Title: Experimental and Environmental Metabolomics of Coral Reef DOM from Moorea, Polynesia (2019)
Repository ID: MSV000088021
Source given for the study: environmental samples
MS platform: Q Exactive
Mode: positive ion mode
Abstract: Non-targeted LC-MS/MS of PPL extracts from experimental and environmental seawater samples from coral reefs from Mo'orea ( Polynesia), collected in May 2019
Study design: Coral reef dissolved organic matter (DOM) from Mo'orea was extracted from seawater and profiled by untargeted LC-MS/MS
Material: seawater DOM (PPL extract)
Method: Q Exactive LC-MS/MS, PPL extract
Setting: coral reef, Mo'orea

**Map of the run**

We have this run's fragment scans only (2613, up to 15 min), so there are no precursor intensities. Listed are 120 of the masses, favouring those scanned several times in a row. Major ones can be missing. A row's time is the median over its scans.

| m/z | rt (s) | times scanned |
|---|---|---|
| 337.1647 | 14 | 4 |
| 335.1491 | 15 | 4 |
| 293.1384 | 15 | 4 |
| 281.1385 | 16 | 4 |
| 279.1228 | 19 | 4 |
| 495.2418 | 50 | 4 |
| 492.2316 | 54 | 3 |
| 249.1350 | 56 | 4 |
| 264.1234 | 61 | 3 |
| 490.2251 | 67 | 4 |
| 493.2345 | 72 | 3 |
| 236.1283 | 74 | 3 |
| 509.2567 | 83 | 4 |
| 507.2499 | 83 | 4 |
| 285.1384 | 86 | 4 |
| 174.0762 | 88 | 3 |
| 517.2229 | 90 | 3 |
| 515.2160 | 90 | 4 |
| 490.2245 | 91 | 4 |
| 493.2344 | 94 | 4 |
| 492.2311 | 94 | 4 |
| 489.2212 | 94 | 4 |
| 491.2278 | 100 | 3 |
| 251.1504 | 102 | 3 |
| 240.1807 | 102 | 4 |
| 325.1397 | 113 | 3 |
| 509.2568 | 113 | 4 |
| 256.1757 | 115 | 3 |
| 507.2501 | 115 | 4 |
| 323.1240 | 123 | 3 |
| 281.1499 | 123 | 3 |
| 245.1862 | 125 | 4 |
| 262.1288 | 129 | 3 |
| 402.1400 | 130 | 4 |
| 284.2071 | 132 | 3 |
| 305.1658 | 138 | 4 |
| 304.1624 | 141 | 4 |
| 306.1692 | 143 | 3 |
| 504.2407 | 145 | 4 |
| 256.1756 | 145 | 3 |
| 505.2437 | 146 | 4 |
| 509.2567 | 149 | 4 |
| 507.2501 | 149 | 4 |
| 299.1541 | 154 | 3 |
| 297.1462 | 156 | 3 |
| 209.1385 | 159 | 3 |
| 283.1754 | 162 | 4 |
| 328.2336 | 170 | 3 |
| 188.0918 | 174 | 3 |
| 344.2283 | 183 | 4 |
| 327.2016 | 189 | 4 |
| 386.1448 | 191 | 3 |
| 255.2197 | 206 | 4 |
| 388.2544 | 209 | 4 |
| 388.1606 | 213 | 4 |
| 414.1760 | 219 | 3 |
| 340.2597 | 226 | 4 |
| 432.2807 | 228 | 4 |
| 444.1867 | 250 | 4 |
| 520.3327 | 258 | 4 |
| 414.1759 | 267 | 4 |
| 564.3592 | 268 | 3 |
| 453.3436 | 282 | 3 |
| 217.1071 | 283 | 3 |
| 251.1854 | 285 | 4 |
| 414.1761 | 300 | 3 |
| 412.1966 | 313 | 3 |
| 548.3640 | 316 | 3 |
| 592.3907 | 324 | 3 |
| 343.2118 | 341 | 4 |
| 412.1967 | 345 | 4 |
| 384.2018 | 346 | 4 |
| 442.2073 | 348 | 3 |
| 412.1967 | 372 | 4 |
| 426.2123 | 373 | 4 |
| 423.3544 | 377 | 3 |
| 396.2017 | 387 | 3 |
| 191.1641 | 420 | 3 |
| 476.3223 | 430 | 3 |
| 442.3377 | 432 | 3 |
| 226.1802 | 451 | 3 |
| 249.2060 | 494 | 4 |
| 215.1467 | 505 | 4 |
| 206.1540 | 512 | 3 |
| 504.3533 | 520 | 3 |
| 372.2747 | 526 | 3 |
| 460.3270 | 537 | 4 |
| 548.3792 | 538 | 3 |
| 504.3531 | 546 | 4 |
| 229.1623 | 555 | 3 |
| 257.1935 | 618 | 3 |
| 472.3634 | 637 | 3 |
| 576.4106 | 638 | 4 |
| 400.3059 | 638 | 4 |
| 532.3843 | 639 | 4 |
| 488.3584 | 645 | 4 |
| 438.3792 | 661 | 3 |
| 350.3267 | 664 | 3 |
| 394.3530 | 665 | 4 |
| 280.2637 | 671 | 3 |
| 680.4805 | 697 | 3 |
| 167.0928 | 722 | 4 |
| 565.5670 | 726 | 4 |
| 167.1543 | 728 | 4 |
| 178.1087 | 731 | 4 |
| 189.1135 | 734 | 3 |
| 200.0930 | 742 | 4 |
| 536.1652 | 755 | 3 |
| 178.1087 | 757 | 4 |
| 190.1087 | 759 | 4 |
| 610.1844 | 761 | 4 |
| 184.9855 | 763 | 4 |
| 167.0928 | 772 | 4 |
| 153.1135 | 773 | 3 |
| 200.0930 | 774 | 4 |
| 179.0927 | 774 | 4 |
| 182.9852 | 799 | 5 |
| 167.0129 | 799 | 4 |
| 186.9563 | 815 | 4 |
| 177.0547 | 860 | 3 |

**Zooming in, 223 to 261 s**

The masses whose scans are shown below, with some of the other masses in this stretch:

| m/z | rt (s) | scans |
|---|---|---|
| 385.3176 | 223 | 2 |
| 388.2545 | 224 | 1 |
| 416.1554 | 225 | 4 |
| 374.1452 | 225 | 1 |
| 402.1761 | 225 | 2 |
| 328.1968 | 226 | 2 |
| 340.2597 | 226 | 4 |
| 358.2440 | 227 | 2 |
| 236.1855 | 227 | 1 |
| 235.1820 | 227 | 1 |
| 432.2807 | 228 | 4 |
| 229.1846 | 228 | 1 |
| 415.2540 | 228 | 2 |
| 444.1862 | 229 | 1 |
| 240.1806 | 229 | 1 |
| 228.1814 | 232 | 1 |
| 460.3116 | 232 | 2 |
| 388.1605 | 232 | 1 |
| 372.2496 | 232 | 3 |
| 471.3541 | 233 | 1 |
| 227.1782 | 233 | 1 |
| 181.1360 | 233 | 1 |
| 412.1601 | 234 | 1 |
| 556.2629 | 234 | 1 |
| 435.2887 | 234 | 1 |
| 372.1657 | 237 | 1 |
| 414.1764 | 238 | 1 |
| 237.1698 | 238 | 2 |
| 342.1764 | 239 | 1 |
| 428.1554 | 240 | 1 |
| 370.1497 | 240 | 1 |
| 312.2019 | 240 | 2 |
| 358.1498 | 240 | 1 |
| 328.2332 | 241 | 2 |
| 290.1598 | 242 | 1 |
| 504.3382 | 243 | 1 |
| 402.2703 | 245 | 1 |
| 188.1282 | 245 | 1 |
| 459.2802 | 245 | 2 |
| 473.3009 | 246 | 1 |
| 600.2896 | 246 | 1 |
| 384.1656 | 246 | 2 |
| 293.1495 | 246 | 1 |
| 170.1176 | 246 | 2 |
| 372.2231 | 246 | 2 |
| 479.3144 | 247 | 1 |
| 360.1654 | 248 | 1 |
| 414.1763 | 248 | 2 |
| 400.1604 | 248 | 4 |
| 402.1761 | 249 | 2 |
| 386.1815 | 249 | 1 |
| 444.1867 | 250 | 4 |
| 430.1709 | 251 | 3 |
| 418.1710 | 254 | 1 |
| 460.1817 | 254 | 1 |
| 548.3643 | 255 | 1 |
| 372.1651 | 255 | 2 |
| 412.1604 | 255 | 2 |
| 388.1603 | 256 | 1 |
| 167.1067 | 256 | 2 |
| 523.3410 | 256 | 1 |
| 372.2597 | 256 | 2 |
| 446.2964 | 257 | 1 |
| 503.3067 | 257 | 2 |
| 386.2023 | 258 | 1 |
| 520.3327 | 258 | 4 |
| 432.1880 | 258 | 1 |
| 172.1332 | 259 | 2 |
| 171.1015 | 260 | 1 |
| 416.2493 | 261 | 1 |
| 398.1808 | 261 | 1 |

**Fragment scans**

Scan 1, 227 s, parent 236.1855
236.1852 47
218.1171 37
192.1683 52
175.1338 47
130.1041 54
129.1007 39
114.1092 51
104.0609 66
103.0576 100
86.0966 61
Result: Fragments with one fitting formula: 86.0966 C5H12N+.

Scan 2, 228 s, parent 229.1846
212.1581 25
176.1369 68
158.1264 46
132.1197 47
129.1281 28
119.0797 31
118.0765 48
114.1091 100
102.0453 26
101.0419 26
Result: Precursor loses NH3 to 212.1581.

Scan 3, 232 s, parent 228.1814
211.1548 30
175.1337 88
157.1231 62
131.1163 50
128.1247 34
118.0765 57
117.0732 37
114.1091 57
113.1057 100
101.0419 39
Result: Precursor loses NH3 to 211.1548.

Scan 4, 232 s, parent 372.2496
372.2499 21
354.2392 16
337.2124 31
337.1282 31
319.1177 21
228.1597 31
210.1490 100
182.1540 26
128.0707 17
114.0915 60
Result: Likely formula C18H33N3O5 ([M+H]+, ion C18H34N3O5+).
Fragment ions:
  114.0915 C6H12NO+
  128.0707 C6H10NO2+
  182.1540 C11H20NO+
  210.1490 C12H20NO2+
  228.1597 C12H22NO3+
  337.2124 C18H29N2O4+ (loss of H2O + NH3)
  354.2392 C18H32N3O4+ (loss of H2O)
  372.2499 precursor

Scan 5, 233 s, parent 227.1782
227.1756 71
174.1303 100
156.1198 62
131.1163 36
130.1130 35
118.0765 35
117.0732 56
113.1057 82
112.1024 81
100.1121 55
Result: Unassigned.

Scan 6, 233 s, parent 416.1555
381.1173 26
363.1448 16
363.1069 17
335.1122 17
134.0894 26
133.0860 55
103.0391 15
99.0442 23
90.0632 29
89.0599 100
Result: Likely formula C18H22O10 ([M+NH4]+, ion C18H26NO10+).
Fragment ions:
  89.0599 C4H9O2+
  99.0442 C5H7O2+
  103.0391 C4H7O3+
  133.0860 C6H13O3+
  335.1122 C17H19O7+
  363.1069 C18H19O8+ (loss of 2 H2O + NH3)
  381.1173 C18H21O9+ (loss of H2O + NH3)

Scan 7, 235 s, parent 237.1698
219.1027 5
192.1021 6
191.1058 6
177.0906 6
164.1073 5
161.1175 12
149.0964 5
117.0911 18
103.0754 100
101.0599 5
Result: Likely formula C11H24O5 ([M+H]+, ion C11H25O5+).
Fragment ions:
  101.0599 C5H9O2+
  103.0754 C5H11O2+
  117.0911 C6H13O2+
  149.0964 C10H13O+
  161.1175 C8H17O3+ (loss of C3H8O2)

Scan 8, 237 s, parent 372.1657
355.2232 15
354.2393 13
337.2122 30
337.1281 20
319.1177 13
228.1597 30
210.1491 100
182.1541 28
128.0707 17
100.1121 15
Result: The ion is C17H26NO8+.
Fragment ions:
  182.1541 C11H20NO+
  210.1491 C12H20NO2+
  228.1597 C12H22NO3+
  319.1177 C17H19O6+ (loss of 2 H2O + NH3)
  337.1281 C17H21O7+ (loss of H2O + NH3)

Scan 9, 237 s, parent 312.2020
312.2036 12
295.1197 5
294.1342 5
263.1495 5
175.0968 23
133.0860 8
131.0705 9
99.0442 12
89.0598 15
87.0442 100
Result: Likely formula C13H26O7 ([M+NH4]+, ion C13H30NO7+). Class: Organooxygen compounds.
Candidates for C13H26O7 [M+NH4]+, with the chance of each:
  18% COCCOCCOCCOCCOCCOC(C)=O
  7% 2-methoxy-1,4,7,10,13,16-hexaoxacyclooctadecane, COC1COCCOCCOCCOCCOCCO1
  3% COCCOCCOCCOCCOCCOCC=O
  72% not listed
Fragment ions:
  87.0442 C4H7O2+
  89.0598 C4H9O2+
  99.0442 C5H7O2+
  131.0705 C6H11O3+
  133.0860 C6H13O3+
  263.1495 C12H23O6+
  312.2036 precursor

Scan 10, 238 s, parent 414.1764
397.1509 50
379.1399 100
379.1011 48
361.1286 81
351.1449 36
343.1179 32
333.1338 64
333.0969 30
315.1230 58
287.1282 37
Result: Likely formula C19H24O9 ([M+NH4]+, ion C19H28NO9+).
Fragment ions:
  287.1282 C17H19O4+
  315.1230 C18H19O5+
  333.0969 C17H17O7+
  333.1338 C18H21O6+
  343.1179 C19H19O6+
  351.1449 C18H23O7+ (loss of CH5NO2)
  361.1286 C19H21O7+ (loss of 2 H2O + NH3)
  379.1399 C19H23O8+ (loss of H2O + NH3)
  397.1509 C19H25O9+ (loss of NH3)

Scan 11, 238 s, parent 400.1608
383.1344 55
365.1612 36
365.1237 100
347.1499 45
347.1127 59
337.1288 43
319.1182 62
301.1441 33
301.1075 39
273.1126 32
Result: The ion is C18H26NO9+.
Fragment ions:
  273.1126 C16H17O4+
  301.1075 C17H17O5+
  319.1182 C17H19O6+
  337.1288 C17H21O7+ (loss of CH5NO2)
  347.1127 C18H19O7+ (loss of 2 H2O + NH3)
  365.1237 C18H21O8+ (loss of H2O + NH3)
  383.1344 C18H23O9+ (loss of NH3)

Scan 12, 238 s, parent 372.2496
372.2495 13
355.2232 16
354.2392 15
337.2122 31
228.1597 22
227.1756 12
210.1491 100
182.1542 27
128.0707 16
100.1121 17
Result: Likely formula C18H33N3O5 ([M+H]+, ion C18H34N3O5+).
Fragment ions:
  100.1121 C6H14N+
  128.0707 C6H10NO2+
  182.1542 C11H20NO+
  210.1491 C12H20NO2+
  227.1756 C12H23N2O2+
  228.1597 C12H22NO3+
  337.2122 C18H29N2O4+ (loss of H2O + NH3)
  354.2392 C18H32N3O4+ (loss of H2O)
  355.2232 C18H31N2O5+ (loss of NH3)
  372.2495 precursor

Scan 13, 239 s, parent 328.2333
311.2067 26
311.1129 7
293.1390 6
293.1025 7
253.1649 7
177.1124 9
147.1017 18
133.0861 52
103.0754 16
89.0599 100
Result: Likely formula C14H30O7 ([M+NH4]+, ion C14H34NO7+).
Candidates for C14H30O7 [M+NH4]+, with the chance of each:
  10% OCCCOCCOCCOCCOCCOCCCO
  5% OCCCOCCCOCCOCCOCCOCCO (in silico)
  4% CC(O)COC(C)COCCOCCOCCOCCO (in silico)
  81% not listed
Fragment ions:
  89.0599 C4H9O2+
  103.0754 C5H11O2+
  133.0861 C6H13O3+
  147.1017 C7H15O3+
  177.1124 C8H17O4+
  253.1649 C11H25O6+ (loss of C3H9NO)
  311.2067 C14H31O7+ (loss of NH3)

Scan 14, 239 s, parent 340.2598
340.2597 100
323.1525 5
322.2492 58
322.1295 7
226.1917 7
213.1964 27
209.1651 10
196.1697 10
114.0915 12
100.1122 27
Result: Likely formula C18H33N3O3 ([M+H]+, ion C18H34N3O3+).
Candidates for C18H33N3O3 [M+H]+, with the chance of each:
  17% O=C1CCCCCNC(=O)CCCCC(=O)NCCCCCCN1 (in silico)
  12% O=C1CCCCCNC(=O)CCCCCNC(=O)CCCCCN1
  71% not listed
Fragment ions:
  100.1122 C6H14N+
  114.0915 C6H12NO+
  196.1697 C12H22NO+
  209.1651 C12H21N2O+
  213.1964 C12H25N2O+
  226.1917 C12H24N3O+
  322.2492 C18H32N3O2+ (loss of H2O)
  340.2597 precursor

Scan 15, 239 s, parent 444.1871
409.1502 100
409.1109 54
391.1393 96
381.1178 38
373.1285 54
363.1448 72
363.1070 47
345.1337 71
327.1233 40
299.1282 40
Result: Likely formula C20H26O10 ([M+NH4]+, ion C20H30NO10+).
Fragment ions:
  299.1282 C18H19O4+
  327.1233 C19H19O5+
  345.1337 C19H21O6+
  363.1070 C18H19O8+
  363.1448 C19H23O7+
  373.1285 C20H21O7+
  381.1178 C18H21O9+
  391.1393 C20H23O8+ (loss of 2 H2O + NH3)
  409.1502 C20H25O9+ (loss of H2O + NH3)

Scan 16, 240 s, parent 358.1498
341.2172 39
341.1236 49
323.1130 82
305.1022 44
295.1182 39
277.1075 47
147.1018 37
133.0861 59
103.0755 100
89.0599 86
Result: Likely formula C16H20O8 ([M+NH4]+, ion C16H24NO8+).
Fragment ions:
  89.0599 C4H9O2+
  103.0755 C5H11O2+
  133.0861 C6H13O3+
  147.1018 C7H15O3+
  277.1075 C15H17O5+
  295.1182 C15H19O6+ (loss of CH5NO2)
  305.1022 C16H17O6+ (loss of 2 H2O + NH3)
  323.1130 C16H19O7+ (loss of H2O + NH3)
  341.1236 C16H21O8+ (loss of NH3)

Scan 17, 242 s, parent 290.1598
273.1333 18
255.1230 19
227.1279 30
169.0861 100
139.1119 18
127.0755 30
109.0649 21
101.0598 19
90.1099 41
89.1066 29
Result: Best ion formula, uncertain: C13H24NO6+.
Fragment ions:
  101.0598 C5H9O2+
  109.0649 C7H9O+
  127.0755 C7H11O2+
  139.1119 C9H15O+
  169.0861 C9H13O3+
  227.1279 C12H19O4+ (loss of CH5NO2)
  255.1230 C13H19O5+ (loss of H2O + NH3)
  273.1333 C13H21O6+ (loss of NH3)

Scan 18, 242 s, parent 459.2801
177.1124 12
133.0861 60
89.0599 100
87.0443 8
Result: Best structure, with high confidence: decaethylene glycol, OCCOCCOCCOCCOCCOCCOCCOCCOCCOCCO (C20H42O11, [M+H]+). Class: Organooxygen compounds.
Candidates for C20H42O11 [M+H]+, with the chance of each:
  91% decaethylene glycol, OCCOCCOCCOCCOCCOCCOCCOCCOCCOCCO
  9% not listed
Fragment ions:
  87.0443 C4H7O2+
  89.0599 C4H9O2+ from *CCOCCO
  133.0861 C6H13O3+ from *CCOCCOCCO
  177.1124 C8H17O4+ from *CCOCCOCCOCCO

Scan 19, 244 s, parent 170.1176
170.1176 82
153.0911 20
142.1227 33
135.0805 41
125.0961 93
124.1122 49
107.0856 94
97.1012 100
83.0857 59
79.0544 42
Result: The ion is C9H16NO2+.
Fragment ions:
  79.0544 C6H7+ (loss of C3H9NO2)
  83.0857 C6H11+ (loss of C3H5NO2)
  97.1012 C7H13+ (loss of C2H3NO2)
  107.0856 C8H11+ (loss of CH5NO2)
  124.1122 C8H14N+ (loss of CH2O2)
  125.0961 C8H13O+ (loss of CH3NO)
  135.0805 C9H11O+ (loss of H2O + NH3)
  142.1227 C8H16NO+ (loss of CO)
  153.0911 C9H13O2+ (loss of NH3)
  170.1176 precursor

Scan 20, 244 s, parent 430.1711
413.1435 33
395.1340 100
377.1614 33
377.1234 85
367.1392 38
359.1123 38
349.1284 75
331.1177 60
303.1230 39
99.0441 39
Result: Likely formula C19H24O10 ([M+NH4]+, ion C19H28NO10+).
Fragment ions:
  99.0441 C5H7O2+
  303.1230 C17H19O5+
  331.1177 C18H19O6+
  349.1284 C18H21O7+
  359.1123 C19H19O7+
  367.1392 C18H23O8+ (loss of CH5NO2)
  377.1234 C19H21O8+ (loss of 2 H2O + NH3)
  395.1340 C19H23O9+ (loss of H2O + NH3)
  413.1435 C19H25O10+ (loss of NH3)

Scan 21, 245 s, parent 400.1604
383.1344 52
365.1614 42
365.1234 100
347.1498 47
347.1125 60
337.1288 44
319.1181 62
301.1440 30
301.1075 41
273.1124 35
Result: The ion is C18H26NO9+.
Fragment ions:
  273.1124 C16H17O4+
  301.1075 C17H17O5+
  319.1181 C17H19O6+
  337.1288 C17H21O7+ (loss of CH5NO2)
  347.1125 C18H19O7+ (loss of 2 H2O + NH3)
  365.1234 C18H21O8+ (loss of H2O + NH3)
  383.1344 C18H23O9+ (loss of NH3)

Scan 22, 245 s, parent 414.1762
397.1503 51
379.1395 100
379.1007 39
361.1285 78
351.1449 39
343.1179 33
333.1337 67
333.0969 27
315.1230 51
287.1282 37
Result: Likely formula C19H24O9 ([M+NH4]+, ion C19H28NO9+).
Fragment ions:
  287.1282 C17H19O4+
  315.1230 C18H19O5+
  333.0969 C17H17O7+
  333.1337 C18H21O6+
  343.1179 C19H19O6+
  351.1449 C18H23O7+ (loss of CH5NO2)
  361.1285 C19H21O7+ (loss of 2 H2O + NH3)
  379.1395 C19H23O8+ (loss of H2O + NH3)
  397.1503 C19H25O9+ (loss of NH3)

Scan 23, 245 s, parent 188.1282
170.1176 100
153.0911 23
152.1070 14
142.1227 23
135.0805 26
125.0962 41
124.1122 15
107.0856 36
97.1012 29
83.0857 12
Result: [M+H]+ of C9H17NO3; best candidate, uncertain: 9-amino-9-oxononanoic acid, NC(=O)CCCCCCCC(=O)O. Class: Fatty Acyls.
Candidates for C9H17NO3 [M+H]+, with the chance of each:
  53% 9-amino-9-oxononanoic acid, NC(=O)CCCCCCCC(=O)O
  7% 8-amino-7-oxononanoic acid, CC(N)C(=O)CCCCCC(=O)O
  5% 8-amino-2-methyl-8-oxooctanoic acid, CC(CCCCCC(N)=O)C(=O)O
  35% not listed
Fragment ions:
  83.0857 C6H11+
  97.1012 C7H13+ (loss of C2H5NO3)
  107.0856 C8H11+
  124.1122 C8H14N+ (loss of CH2O2 + H2O)
  125.0962 C8H13O+ (loss of CH5NO2)
  135.0805 C9H11O+ (loss of 2 H2O + NH3)
  142.1227 C8H16NO+ (loss of CH2O2)
  152.1070 C9H14NO+ (loss of 2 H2O)
  153.0911 C9H13O2+ (loss of H2O + NH3)
  170.1176 C9H16NO2+ (loss of H2O)

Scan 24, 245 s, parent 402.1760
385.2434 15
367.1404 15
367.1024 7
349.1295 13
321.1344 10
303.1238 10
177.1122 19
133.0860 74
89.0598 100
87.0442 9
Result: Likely formula C18H24O9 ([M+NH4]+, ion C18H28NO9+).
Fragment ions:
  87.0442 C4H7O2+
  89.0598 C4H9O2+
  133.0860 C6H13O3+
  177.1122 C8H17O4+
  303.1238 C17H19O5+
  321.1344 C17H21O6+
  349.1295 C18H21O7+ (loss of 2 H2O + NH3)

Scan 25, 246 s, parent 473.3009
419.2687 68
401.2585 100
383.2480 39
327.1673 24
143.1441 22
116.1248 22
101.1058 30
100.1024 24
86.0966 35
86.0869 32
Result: Precursor loses 3 H2O to 419.2687. Fragments with one fitting formula: 86.0966 C5H12N+. Candidate ion formulas, none certain: C27H41N2O5+ 0.12.

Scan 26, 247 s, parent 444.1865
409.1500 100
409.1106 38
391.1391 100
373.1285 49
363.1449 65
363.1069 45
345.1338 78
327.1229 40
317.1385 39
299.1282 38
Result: Likely formula C20H26O10 ([M+NH4]+, ion C20H30NO10+).
Fragment ions:
  299.1282 C18H19O4+
  317.1385 C18H21O5+
  327.1229 C19H19O5+
  345.1338 C19H21O6+
  363.1069 C18H19O8+
  363.1449 C19H23O7+
  373.1285 C20H21O7+
  391.1391 C20H23O8+ (loss of 2 H2O + NH3)
  409.1500 C20H25O9+ (loss of H2O + NH3)

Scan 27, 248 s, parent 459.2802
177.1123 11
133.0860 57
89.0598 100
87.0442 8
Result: Best structure, with high confidence: decaethylene glycol, OCCOCCOCCOCCOCCOCCOCCOCCOCCOCCO (C20H42O11, [M+H]+).
Candidates for C20H42O11 [M+H]+, with the chance of each:
  90% decaethylene glycol, OCCOCCOCCOCCOCCOCCOCCOCCOCCOCCO
  10% not listed
Fragment ions:
  87.0442 C4H7O2+
  89.0598 C4H9O2+ from *CCOCCO
  133.0860 C6H13O3+ from *CCOCCOCCO
  177.1123 C8H17O4+ from *CCOCCOCCOCCO

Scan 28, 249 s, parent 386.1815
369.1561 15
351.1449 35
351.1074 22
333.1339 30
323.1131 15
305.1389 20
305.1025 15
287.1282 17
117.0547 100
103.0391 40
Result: Likely formula C18H24O8 ([M+NH4]+, ion C18H28NO8+).
Fragment ions:
  103.0391 C4H7O3+
  117.0547 C5H9O3+
  287.1282 C17H19O4+
  305.1025 C16H17O6+
  305.1389 C17H21O5+
  323.1131 C16H19O7+
  333.1339 C18H21O6+ (loss of 2 H2O + NH3)
  351.1449 C18H23O7+ (loss of H2O + NH3)

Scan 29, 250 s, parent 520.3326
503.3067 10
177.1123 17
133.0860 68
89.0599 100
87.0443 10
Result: Putatively undecaethylene glycol (C22H46O12, [M+NH4]+): OCCOCCOCCOCCOCCOCCOCCOCCOCCOCCOCCO Regioisomers cannot be ruled out by MS2.
Fragment ions:
  87.0443 C4H7O2+
  89.0599 C4H9O2+ from *CCOCCO
  133.0860 C6H13O3+ from *CCOCCOCCO
  177.1123 C8H17O4+ from *CCOCCOCCOCCO
  503.3067 C22H47O12+ (loss of NH3)

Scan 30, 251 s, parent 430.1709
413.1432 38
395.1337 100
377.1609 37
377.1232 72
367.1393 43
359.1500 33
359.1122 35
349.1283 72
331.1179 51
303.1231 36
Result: Likely formula C19H24O10 ([M+NH4]+, ion C19H28NO10+).
Fragment ions:
  303.1231 C17H19O5+
  331.1179 C18H19O6+
  349.1283 C18H21O7+
  359.1122 C19H19O7+
  367.1393 C18H23O8+ (loss of CH5NO2)
  377.1232 C19H21O8+ (loss of 2 H2O + NH3)
  395.1337 C19H23O9+ (loss of H2O + NH3)
  413.1432 C19H25O10+ (loss of NH3)

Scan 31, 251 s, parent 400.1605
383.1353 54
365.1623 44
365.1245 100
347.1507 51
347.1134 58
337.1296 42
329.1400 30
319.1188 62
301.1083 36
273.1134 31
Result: Likely formula C18H22O9 ([M+NH4]+, ion C18H26NO9+).
Fragment ions:
  301.1083 C17H17O5+
  319.1188 C17H19O6+
  347.1134 C18H19O7+ (loss of 2 H2O + NH3)
  365.1245 C18H21O8+ (loss of H2O + NH3)

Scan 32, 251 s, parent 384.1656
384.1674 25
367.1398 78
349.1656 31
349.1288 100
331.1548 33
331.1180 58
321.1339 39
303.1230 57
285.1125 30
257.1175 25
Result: The ion is C18H26NO8+.
Fragment ions:
  257.1175 C16H17O3+
  285.1125 C17H17O4+
  303.1230 C17H19O5+
  321.1339 C17H21O6+ (loss of CH5NO2)
  331.1180 C18H19O6+ (loss of 2 H2O + NH3)
  349.1288 C18H21O7+ (loss of H2O + NH3)
  367.1398 C18H23O8+ (loss of NH3)
  384.1674 precursor

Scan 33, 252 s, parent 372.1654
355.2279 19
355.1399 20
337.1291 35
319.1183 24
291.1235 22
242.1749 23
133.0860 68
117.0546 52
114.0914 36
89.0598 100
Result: The ion is C17H26NO8+.
Fragment ions:
  89.0598 C4H9O2+
  117.0546 C5H9O3+
  133.0860 C6H13O3+
  242.1749 C13H24NO3+
  291.1235 C16H19O5+
  319.1183 C17H19O6+ (loss of 2 H2O + NH3)
  337.1291 C17H21O7+ (loss of H2O + NH3)
  355.1399 C17H23O8+ (loss of NH3)

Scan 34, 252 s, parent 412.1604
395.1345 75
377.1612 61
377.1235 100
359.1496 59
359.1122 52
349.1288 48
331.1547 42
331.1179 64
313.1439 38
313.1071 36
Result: Likely formula C19H22O9 ([M+NH4]+, ion C19H26NO9+).
Fragment ions:
  313.1071 C18H17O5+
  331.1179 C18H19O6+
  349.1288 C18H21O7+ (loss of CH5NO2)
  359.1122 C19H19O7+ (loss of 2 H2O + NH3)
  377.1235 C19H21O8+ (loss of H2O + NH3)
  395.1345 C19H23O9+ (loss of NH3)

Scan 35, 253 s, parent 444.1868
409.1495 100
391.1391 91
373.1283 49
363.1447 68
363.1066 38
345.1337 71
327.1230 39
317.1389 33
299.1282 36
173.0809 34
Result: Likely formula C20H26O10 ([M+NH4]+, ion C20H30NO10+).
Fragment ions:
  173.0809 C8H13O4+
  299.1282 C18H19O4+
  317.1389 C18H21O5+
  327.1230 C19H19O5+
  345.1337 C19H21O6+
  363.1066 C18H19O8+
  363.1447 C19H23O7+
  373.1283 C20H21O7+
  391.1391 C20H23O8+ (loss of 2 H2O + NH3)
  409.1495 C20H25O9+ (loss of H2O + NH3)

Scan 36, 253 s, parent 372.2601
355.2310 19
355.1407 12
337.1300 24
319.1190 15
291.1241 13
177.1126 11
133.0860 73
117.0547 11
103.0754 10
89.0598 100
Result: Likely formula C16H34O8 ([M+NH4]+, ion C16H38NO8+).
Fragment ions:
  89.0598 C4H9O2+
  103.0754 C5H11O2+
  117.0547 C5H9O3+
  133.0860 C6H13O3+
  177.1126 C8H17O4+

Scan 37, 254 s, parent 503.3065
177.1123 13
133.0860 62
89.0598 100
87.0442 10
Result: Comes out with scan 29, and the two masses fit one molecule, C22H46O12, as [M+NH4]+ there and [M+H]+ here. undecaethylene glycol, C22H46O12, [M+H]+, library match (level 2). SMILES OCCOCCOCCOCCOCCOCCOCCOCCOCCOCCOCCO.
Fragment ions:
  87.0442 C4H7O2+
  89.0598 C4H9O2+ from *CCOCCO
  133.0860 C6H13O3+ from *CCOCCOCCO
  177.1123 C8H17O4+ from *CCOCCOCCOCCO

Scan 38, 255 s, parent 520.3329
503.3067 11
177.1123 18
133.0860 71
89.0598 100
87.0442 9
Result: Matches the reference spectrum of undecaethylene glycol. Formula C22H46O12, ion [M+NH4]+, structure C(O)COCCOCCOCCOCCOCCOCCOCCOCCOCCOCCO.
Fragment ions:
  87.0442 C4H7O2+
  89.0598 C4H9O2+ from *CCOCCO
  133.0860 C6H13O3+ from *CCOCCOCCO
  177.1123 C8H17O4+ from *CCOCCOCCOCCO
  503.3067 C22H47O12+ (loss of NH3)

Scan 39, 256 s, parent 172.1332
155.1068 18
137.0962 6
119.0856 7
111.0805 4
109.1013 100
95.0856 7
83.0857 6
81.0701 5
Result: Likely formula C9H14O2 ([M+NH4]+, ion C9H18NO2+).
Fragment ions:
  81.0701 C6H9+ (loss of C3H9NO2)
  83.0857 C6H11+ (loss of C3H7NO2)
  95.0856 C7H11+ (loss of C2H7NO2)
  109.1013 C8H13+ (loss of CH5NO2)
  111.0805 C7H11O+ (loss of C2H7NO)
  119.0856 C9H11+ (loss of 2 H2O + NH3)
  137.0962 C9H13O+ (loss of H2O + NH3)
  155.1068 C9H15O2+ (loss of NH3)

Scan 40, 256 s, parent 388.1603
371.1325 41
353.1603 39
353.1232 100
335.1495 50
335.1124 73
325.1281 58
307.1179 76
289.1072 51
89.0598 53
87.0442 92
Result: Likely formula C17H22O9 ([M+NH4]+, ion C17H26NO9+).
Fragment ions:
  87.0442 C4H7O2+
  89.0598 C4H9O2+
  289.1072 C16H17O5+
  307.1179 C16H19O6+
  325.1281 C16H21O7+ (loss of CH5NO2)
  335.1124 C17H19O7+ (loss of 2 H2O + NH3)
  353.1232 C17H21O8+ (loss of H2O + NH3)

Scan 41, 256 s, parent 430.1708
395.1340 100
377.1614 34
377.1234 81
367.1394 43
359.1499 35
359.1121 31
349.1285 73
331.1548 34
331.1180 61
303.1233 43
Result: Likely formula C19H24O10 ([M+NH4]+, ion C19H28NO10+).
Fragment ions:
  303.1233 C17H19O5+
  331.1180 C18H19O6+
  349.1285 C18H21O7+
  359.1121 C19H19O7+
  367.1394 C18H23O8+ (loss of CH5NO2)
  377.1234 C19H21O8+ (loss of 2 H2O + NH3)
  395.1340 C19H23O9+ (loss of H2O + NH3)

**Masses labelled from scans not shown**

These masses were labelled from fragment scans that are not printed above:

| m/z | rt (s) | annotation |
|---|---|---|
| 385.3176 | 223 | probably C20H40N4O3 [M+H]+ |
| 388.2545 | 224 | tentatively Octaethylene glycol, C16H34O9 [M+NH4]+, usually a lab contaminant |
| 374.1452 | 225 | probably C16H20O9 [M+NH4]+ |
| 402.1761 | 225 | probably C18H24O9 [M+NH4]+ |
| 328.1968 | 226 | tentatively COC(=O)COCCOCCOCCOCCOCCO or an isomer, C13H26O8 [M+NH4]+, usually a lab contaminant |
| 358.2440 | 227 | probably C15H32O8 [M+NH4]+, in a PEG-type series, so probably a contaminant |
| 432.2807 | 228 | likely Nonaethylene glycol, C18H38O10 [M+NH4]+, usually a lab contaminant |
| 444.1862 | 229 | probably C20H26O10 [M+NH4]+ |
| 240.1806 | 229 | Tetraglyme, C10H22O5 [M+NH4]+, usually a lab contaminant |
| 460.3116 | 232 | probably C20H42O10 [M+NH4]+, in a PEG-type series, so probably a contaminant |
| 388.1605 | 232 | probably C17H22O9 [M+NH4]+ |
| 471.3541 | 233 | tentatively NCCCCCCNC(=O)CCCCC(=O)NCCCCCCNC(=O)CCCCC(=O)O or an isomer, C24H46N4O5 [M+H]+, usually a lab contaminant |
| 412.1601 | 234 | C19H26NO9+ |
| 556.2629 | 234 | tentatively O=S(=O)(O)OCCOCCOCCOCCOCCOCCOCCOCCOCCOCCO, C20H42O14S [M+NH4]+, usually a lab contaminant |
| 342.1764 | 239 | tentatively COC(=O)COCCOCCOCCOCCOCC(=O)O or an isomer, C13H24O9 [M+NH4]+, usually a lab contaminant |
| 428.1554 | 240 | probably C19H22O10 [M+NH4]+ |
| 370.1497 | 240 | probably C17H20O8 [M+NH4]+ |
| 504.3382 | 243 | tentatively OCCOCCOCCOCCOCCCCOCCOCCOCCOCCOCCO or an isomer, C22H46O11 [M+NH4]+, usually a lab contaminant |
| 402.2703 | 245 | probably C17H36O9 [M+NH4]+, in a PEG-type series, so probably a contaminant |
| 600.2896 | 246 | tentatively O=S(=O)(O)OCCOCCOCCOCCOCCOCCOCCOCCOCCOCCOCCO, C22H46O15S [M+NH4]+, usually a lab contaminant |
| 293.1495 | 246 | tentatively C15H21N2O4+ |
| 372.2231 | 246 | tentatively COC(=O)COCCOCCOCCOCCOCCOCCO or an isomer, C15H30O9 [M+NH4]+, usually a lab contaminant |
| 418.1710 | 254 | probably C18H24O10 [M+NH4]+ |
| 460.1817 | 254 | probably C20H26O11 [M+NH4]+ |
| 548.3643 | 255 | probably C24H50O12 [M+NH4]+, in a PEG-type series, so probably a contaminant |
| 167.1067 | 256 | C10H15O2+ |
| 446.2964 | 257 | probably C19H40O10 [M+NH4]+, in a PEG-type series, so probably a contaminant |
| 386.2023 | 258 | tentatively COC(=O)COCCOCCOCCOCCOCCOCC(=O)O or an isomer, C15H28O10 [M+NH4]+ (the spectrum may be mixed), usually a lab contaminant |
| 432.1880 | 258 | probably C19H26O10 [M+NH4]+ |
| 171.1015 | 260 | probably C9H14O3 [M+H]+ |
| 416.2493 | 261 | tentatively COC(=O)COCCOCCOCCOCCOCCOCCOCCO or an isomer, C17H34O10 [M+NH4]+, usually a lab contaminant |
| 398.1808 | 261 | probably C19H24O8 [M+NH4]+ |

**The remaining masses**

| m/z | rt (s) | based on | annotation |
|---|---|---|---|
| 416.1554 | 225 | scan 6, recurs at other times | probably C18H22O10 [M+NH4]+ (perhaps background, or a peak's tail) |
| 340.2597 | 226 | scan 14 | probably C18H33N3O3 [M+H]+ |
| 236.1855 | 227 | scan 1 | unknown |
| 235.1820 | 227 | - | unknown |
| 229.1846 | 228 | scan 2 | unknown |
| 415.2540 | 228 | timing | probably [M+H]+ of the molecule that gives 432.2807 (likely Nonaethylene glycol), usually a lab contaminant |
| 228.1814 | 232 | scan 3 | unknown |
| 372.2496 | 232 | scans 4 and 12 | probably C18H33N3O5 [M+H]+ |
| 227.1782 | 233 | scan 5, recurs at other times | unknown (perhaps background, or a peak's tail) |
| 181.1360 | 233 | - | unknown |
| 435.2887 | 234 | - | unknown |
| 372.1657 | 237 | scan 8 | C17H26NO8+ |
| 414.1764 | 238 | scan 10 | probably C19H24O9 [M+NH4]+ |
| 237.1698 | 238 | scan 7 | probably C11H24O5 [M+H]+ |
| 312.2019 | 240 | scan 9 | probably C13H26O7 [M+NH4]+ |
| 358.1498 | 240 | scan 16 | probably C16H20O8 [M+NH4]+ |
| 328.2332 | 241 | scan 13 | probably C14H30O7 [M+NH4]+, in a PEG-type series, so probably a contaminant |
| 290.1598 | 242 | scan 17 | tentatively C13H24NO6+ |
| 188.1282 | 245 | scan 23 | tentatively 9-amino-9-oxononanoic acid, C9H17NO3 [M+H]+ |
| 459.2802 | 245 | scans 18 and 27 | decaethylene glycol, C20H42O11 [M+H]+, usually a lab contaminant |
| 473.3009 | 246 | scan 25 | unknown |
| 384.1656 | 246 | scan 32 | C18H26NO8+ |
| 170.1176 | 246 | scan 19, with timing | probably [M+H-H2O]+ of the molecule that gives 188.1282 (tentatively 9-amino-9-oxononanoic acid) |
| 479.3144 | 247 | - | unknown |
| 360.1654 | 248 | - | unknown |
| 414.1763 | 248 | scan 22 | probably C19H24O9 [M+NH4]+ |
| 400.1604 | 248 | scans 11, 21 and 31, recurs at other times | probably C18H22O9 [M+NH4]+ (perhaps background, or a peak's tail) |
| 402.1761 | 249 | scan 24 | probably C18H24O9 [M+NH4]+ |
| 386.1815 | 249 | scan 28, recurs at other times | probably C18H24O8 [M+NH4]+ (perhaps background, or a peak's tail) |
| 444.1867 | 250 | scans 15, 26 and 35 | probably C20H26O10 [M+NH4]+ |
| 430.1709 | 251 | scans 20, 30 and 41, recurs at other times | probably C19H24O10 [M+NH4]+ (perhaps background, or a peak's tail) |
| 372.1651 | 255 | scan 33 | C17H26NO8+ |
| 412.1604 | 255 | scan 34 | probably C19H22O9 [M+NH4]+ |
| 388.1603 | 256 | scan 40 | probably C17H22O9 [M+NH4]+ |
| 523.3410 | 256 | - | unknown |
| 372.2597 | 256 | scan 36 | probably C16H34O8 [M+NH4]+, in a PEG-type series, so probably a contaminant |
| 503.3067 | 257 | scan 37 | putatively undecaethylene glycol, C22H46O12 [M+H]+, usually a lab contaminant |
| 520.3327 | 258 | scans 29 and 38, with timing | probably [M+NH4]+ of the molecule that gives 503.3067 (putatively undecaethylene glycol), usually a lab contaminant |
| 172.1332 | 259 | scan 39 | probably C9H14O2 [M+NH4]+ |

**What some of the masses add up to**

- At 228 s, 2 masses probably come from one molecule, likely Nonaethylene glycol (C18H38O10), usually a lab contaminant: 432.2807 [M+NH4]+ and 415.2540 [M+H]+.
- At 245 s, 2 masses probably come from one molecule, tentatively 9-amino-9-oxononanoic acid (C9H17NO3): 188.1282 [M+H]+ and 170.1176 [M+H-H2O]+.
- At 257 s, 2 masses probably come from one molecule, putatively undecaethylene glycol (C22H46O12), usually a lab contaminant: 503.3067 [M+H]+ and 520.3327 [M+NH4]+.